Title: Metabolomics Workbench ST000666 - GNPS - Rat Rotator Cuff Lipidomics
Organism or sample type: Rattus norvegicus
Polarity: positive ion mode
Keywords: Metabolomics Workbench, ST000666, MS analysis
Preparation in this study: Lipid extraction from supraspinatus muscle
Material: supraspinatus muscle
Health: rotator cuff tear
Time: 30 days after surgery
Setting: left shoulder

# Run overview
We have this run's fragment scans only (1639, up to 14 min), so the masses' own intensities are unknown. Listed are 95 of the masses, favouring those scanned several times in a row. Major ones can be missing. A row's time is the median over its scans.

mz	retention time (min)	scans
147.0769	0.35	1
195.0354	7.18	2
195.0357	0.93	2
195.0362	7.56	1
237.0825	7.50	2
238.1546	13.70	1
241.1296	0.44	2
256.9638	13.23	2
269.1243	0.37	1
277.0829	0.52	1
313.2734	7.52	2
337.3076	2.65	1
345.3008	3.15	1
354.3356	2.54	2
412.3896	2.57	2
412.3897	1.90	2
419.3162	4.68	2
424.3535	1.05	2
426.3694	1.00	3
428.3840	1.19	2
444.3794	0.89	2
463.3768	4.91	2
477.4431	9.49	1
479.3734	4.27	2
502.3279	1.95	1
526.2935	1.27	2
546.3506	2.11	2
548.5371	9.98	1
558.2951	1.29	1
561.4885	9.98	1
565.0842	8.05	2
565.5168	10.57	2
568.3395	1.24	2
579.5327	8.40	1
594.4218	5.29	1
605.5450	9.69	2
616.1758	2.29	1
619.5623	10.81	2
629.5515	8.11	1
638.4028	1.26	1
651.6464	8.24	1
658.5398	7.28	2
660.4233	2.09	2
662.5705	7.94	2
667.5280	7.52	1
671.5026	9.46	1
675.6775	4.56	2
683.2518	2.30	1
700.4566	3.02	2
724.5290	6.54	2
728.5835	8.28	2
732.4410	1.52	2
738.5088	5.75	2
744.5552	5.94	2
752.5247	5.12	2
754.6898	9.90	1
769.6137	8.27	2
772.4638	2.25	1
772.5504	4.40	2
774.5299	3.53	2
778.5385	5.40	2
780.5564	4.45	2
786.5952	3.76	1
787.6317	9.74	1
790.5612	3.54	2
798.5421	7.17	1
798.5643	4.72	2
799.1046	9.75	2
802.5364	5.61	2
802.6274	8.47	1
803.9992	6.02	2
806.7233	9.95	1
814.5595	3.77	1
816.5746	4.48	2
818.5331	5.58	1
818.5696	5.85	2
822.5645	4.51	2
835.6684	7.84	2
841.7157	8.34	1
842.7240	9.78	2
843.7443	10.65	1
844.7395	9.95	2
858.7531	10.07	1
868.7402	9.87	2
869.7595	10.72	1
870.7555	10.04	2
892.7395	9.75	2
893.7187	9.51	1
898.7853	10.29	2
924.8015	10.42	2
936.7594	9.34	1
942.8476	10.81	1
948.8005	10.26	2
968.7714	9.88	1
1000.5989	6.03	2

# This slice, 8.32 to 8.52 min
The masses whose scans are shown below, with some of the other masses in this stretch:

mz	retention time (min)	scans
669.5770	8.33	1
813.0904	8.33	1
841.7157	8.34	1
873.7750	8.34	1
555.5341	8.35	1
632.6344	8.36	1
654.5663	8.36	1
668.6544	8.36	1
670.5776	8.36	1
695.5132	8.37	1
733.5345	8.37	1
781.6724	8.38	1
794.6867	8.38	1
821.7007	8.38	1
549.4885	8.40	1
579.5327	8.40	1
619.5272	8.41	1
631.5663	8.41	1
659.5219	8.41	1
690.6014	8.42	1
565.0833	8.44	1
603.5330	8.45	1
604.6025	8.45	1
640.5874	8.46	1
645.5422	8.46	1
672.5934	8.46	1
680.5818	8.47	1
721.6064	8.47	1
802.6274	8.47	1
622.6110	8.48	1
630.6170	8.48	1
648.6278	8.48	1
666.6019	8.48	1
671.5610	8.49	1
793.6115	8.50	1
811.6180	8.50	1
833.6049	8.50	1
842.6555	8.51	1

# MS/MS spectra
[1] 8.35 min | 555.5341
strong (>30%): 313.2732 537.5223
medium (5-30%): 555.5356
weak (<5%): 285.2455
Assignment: Ion formula C35H71O4+; adduct and structure open. Likely class: Glycerolipids.
Peaks: 555.5356 = C35H71O4+ (precursor); 537.5223 = C35H69O3+ loss of H2O; 313.2732 = C19H37O3+

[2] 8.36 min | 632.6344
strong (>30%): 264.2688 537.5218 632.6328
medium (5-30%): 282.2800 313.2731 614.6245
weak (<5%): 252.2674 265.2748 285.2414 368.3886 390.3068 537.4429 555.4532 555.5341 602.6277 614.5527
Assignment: Tentative composition C42H82NO2+. This scan alone may not settle the call.

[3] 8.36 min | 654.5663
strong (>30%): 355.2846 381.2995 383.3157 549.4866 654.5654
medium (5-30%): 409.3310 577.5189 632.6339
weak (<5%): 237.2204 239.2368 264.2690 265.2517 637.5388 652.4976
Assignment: Ion formula C39H76NO6+; adduct and structure open. Likely class: Glycerolipids.
Peaks: 654.5654 = C39H76NO6+ (precursor); 577.5189 = C37H69O4+ loss of C2H7NO2; 549.4866 = C35H65O4+; 409.3310 = C25H45O4+; 383.3157 = C23H43O4+; 381.2995 = C23H41O4+; 355.2846 = C21H39O4+

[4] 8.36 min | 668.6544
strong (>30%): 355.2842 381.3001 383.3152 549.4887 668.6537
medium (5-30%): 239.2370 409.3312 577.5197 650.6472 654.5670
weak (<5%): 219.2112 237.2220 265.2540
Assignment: Tentative composition C42H86NO4+. Some main peaks are unassigned, so the spectrum may be mixed.

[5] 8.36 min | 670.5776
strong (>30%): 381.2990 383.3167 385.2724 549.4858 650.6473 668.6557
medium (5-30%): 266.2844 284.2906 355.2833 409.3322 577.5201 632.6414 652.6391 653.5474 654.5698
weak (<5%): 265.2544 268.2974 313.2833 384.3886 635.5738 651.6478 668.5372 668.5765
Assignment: Tentative composition C43H76NO4+.
Peaks: 653.5474 = C43H73O4+ loss of NH3; 577.5201 = C37H69O4+ loss of C6H7N; 549.4858 = C35H65O4+; 409.3322 = C25H45O4+; 385.2724 = C25H37O3+; 383.3167 = C23H43O4+; 381.2990 = C23H41O4+; 355.2833 = C21H39O4+; 266.2844 = C18H36N+

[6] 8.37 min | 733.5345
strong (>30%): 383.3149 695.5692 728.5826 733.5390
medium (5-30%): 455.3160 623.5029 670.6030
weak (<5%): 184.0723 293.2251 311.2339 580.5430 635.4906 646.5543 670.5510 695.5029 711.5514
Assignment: Tentative composition C45H74NaO6+. This ion alone may not settle the call. Some main peaks are unassigned, so the spectrum may be mixed.

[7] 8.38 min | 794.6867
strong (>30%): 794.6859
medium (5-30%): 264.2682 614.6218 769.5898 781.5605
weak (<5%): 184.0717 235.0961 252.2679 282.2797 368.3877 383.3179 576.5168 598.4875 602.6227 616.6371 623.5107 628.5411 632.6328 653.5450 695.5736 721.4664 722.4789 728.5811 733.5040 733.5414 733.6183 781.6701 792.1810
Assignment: Ion formula C48H92NO7+; adduct and structure open.

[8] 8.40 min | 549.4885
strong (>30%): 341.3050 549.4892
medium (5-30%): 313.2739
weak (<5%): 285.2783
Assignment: Tentative composition C35H65O4+.
Peaks: 549.4892 = C35H65O4+ (precursor); 341.3050 = C21H41O3+; 313.2739 = C19H37O3+

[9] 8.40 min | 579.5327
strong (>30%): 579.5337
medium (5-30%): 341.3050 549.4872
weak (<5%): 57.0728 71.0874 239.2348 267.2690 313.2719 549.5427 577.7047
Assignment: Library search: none. Ranked ion formulas (unconfirmed): C37H71O4+, score 0.22.

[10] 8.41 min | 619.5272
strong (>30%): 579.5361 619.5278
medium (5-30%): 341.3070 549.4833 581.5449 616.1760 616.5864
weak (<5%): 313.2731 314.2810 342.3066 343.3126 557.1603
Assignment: Tentative composition C37H72NaO5+.
Peaks: 619.5278 = C37H72NaO5+ (precursor); 579.5361 = C37H71O4+ loss of HNaO; 549.4833 = C33H66NaO4+ loss of C4H6O; 341.3070 = C21H41O3+

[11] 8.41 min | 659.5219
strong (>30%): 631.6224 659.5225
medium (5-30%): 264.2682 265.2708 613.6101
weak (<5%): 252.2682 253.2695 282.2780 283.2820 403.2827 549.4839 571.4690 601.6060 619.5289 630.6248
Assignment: Tentative composition C39H72NaO6+. This scan alone may not settle the call.

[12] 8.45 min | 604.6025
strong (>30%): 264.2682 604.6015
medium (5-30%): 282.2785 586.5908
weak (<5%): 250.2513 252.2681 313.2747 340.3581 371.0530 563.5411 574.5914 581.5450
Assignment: Ion formula C40H78NO2+; adduct and structure open. Likely class: Sphingolipids.
Peaks: 604.6015 = C40H78NO2+ (precursor); 586.5908 = C40H76NO+ loss of H2O; 574.5914 = C39H76NO+ loss of CH2O; 282.2785 = C18H36NO+; 264.2682 = C18H34N+; 252.2681 = C17H34N+

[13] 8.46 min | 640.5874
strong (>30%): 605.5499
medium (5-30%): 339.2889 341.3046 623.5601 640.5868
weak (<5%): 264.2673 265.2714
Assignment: DG 18:0_18:1, C39H74O5, [M+NH4]+; diacylglycerol by its class-specific fragments.
Peaks: 640.5868 = C39H78NO5+ (precursor); 623.5601 = C39H75O5+ loss of NH3; 605.5499 = C39H73O4+ loss of H2O + NH3; 341.3046 = C21H41O3+; 339.2889 = C21H39O3+

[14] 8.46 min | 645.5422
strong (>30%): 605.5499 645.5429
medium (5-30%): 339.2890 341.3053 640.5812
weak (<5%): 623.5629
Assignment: Elutes with scan 13, and together they fit one molecule, C39H74O5, as [M+NH4]+ there and [M+Na]+ here. That would make the ion C39H74NaO5+.
Peaks: 645.5429 = C39H74NaO5+ (precursor); 341.3053 = C21H41O3+

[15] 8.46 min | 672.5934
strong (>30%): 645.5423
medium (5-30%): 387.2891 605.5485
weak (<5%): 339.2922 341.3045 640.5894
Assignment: Likely inorganic or metal-containing ion.

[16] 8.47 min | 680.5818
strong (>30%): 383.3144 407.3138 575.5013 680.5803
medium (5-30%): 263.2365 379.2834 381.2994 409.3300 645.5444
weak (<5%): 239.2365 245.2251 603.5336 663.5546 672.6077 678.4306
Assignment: C41H78NO6+; most likely C41H74O6 as [M+NH4]+. No structure assigned. Likely class: Glycerolipids.
Peaks: 680.5803 = C41H78NO6+ (precursor); 645.5444 = C41H73O5+ loss of H2O + NH3; 603.5336 = C39H71O4+ loss of C2H7NO2; 575.5013 = C37H67O4+; 409.3300 = C25H45O4+; 407.3138 = C25H43O4+; 383.3144 = C23H43O4+; 381.2994 = C23H41O4+; 379.2834 = C23H39O4+; 263.2365 = C18H31O+

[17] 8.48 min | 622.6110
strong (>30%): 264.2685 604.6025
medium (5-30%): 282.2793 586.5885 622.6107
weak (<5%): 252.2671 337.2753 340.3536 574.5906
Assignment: The fragments point to ceramide: Cer 18:1;O2/22:0, C40H79NO3, [M+H]+.
Peaks: 622.6107 = C40H80NO3+ (precursor); 604.6025 = C40H78NO2+ loss of H2O; 282.2793 = C18H36NO+; 264.2685 = C18H34N+

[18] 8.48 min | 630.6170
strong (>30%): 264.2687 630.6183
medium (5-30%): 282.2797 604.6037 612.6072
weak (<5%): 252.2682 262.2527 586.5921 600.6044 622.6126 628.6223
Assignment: Ion formula C42H80NO2+; adduct and structure open. Likely class: Sphingolipids.
Peaks: 630.6183 = C42H80NO2+ (precursor); 612.6072 = C42H78NO+ loss of H2O; 604.6037 = C40H78NO2+ loss of C2H2; 600.6044 = C41H78NO+ loss of CH2O; 586.5921 = C40H76NO+ loss of C2H4O; 282.2797 = C18H36NO+; 264.2687 = C18H34N+; 262.2527 = C18H32N+; 252.2682 = C17H34N+

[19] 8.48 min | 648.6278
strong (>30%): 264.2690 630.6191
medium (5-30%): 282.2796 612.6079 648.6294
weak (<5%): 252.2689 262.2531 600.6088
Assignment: The fragments point to ceramide: Cer 18:1;O2/24:1, C42H81NO3, [M+H]+.
Peaks: 648.6294 = C42H82NO3+ (precursor); 630.6191 = C42H80NO2+ loss of H2O; 612.6079 = C42H78NO+ loss of 2 H2O; 282.2796 = C18H36NO+; 264.2690 = C18H34N+

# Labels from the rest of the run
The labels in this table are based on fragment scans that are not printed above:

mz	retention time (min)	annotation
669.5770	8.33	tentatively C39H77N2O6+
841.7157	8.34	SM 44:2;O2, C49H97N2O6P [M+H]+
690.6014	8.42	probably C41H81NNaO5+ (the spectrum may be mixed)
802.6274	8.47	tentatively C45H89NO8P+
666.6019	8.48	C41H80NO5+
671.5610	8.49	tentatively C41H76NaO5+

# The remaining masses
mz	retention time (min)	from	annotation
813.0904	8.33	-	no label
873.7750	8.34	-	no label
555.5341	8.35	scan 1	C35H71O4+
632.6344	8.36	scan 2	tentatively C42H82NO2+
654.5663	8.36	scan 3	C39H76NO6+
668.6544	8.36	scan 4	tentatively C42H86NO4+ (the spectrum may be mixed)
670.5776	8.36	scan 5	tentatively C43H76NO4+
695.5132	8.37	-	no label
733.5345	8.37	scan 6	tentatively C45H74NaO6+ (the spectrum may be mixed)
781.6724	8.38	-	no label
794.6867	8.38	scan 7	probably C48H92NO7+
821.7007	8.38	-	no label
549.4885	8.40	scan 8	tentatively C35H65O4+
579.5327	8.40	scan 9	no label
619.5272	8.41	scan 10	tentatively C37H72NaO5+
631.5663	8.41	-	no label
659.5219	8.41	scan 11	tentatively C39H72NaO6+
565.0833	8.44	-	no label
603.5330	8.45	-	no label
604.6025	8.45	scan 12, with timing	probably [M+H-H2O]+ of the molecule that gives 622.6110 (Cer 18:1;O2/22:0)
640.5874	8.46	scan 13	DG 18:0_18:1, C39H74O5 [M+NH4]+
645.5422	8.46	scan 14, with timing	probably [M+Na]+ of the molecule that gives 640.5874 (DG 18:0_18:1)
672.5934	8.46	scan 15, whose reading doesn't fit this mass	no label
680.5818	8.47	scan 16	probably C41H74O6 [M+NH4]+
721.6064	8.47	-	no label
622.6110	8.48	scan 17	Cer 18:1;O2/22:0, C40H79NO3 [M+H]+
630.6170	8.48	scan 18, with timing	probably [M+H-H2O]+ of the molecule that gives 648.6278 (Cer 18:1;O2/24:1)
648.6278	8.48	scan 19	Cer 18:1;O2/24:1, C42H81NO3 [M+H]+
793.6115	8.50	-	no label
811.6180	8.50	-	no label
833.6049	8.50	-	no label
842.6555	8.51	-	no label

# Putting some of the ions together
- At 8.46 min, 2 masses probably come from one molecule, DG 18:0_18:1 (C39H74O5): 640.5874 [M+NH4]+ and 645.5422 [M+Na]+.
- At 8.48 min, 2 masses probably come from one molecule, Cer 18:1;O2/22:0 (C40H79NO3): 622.6110 [M+H]+ and 604.6025 [M+H-H2O]+.
- At 8.48 min, 2 masses probably come from one molecule, Cer 18:1;O2/24:1 (C42H81NO3): 648.6278 [M+H]+ and 630.6170 [M+H-H2O]+.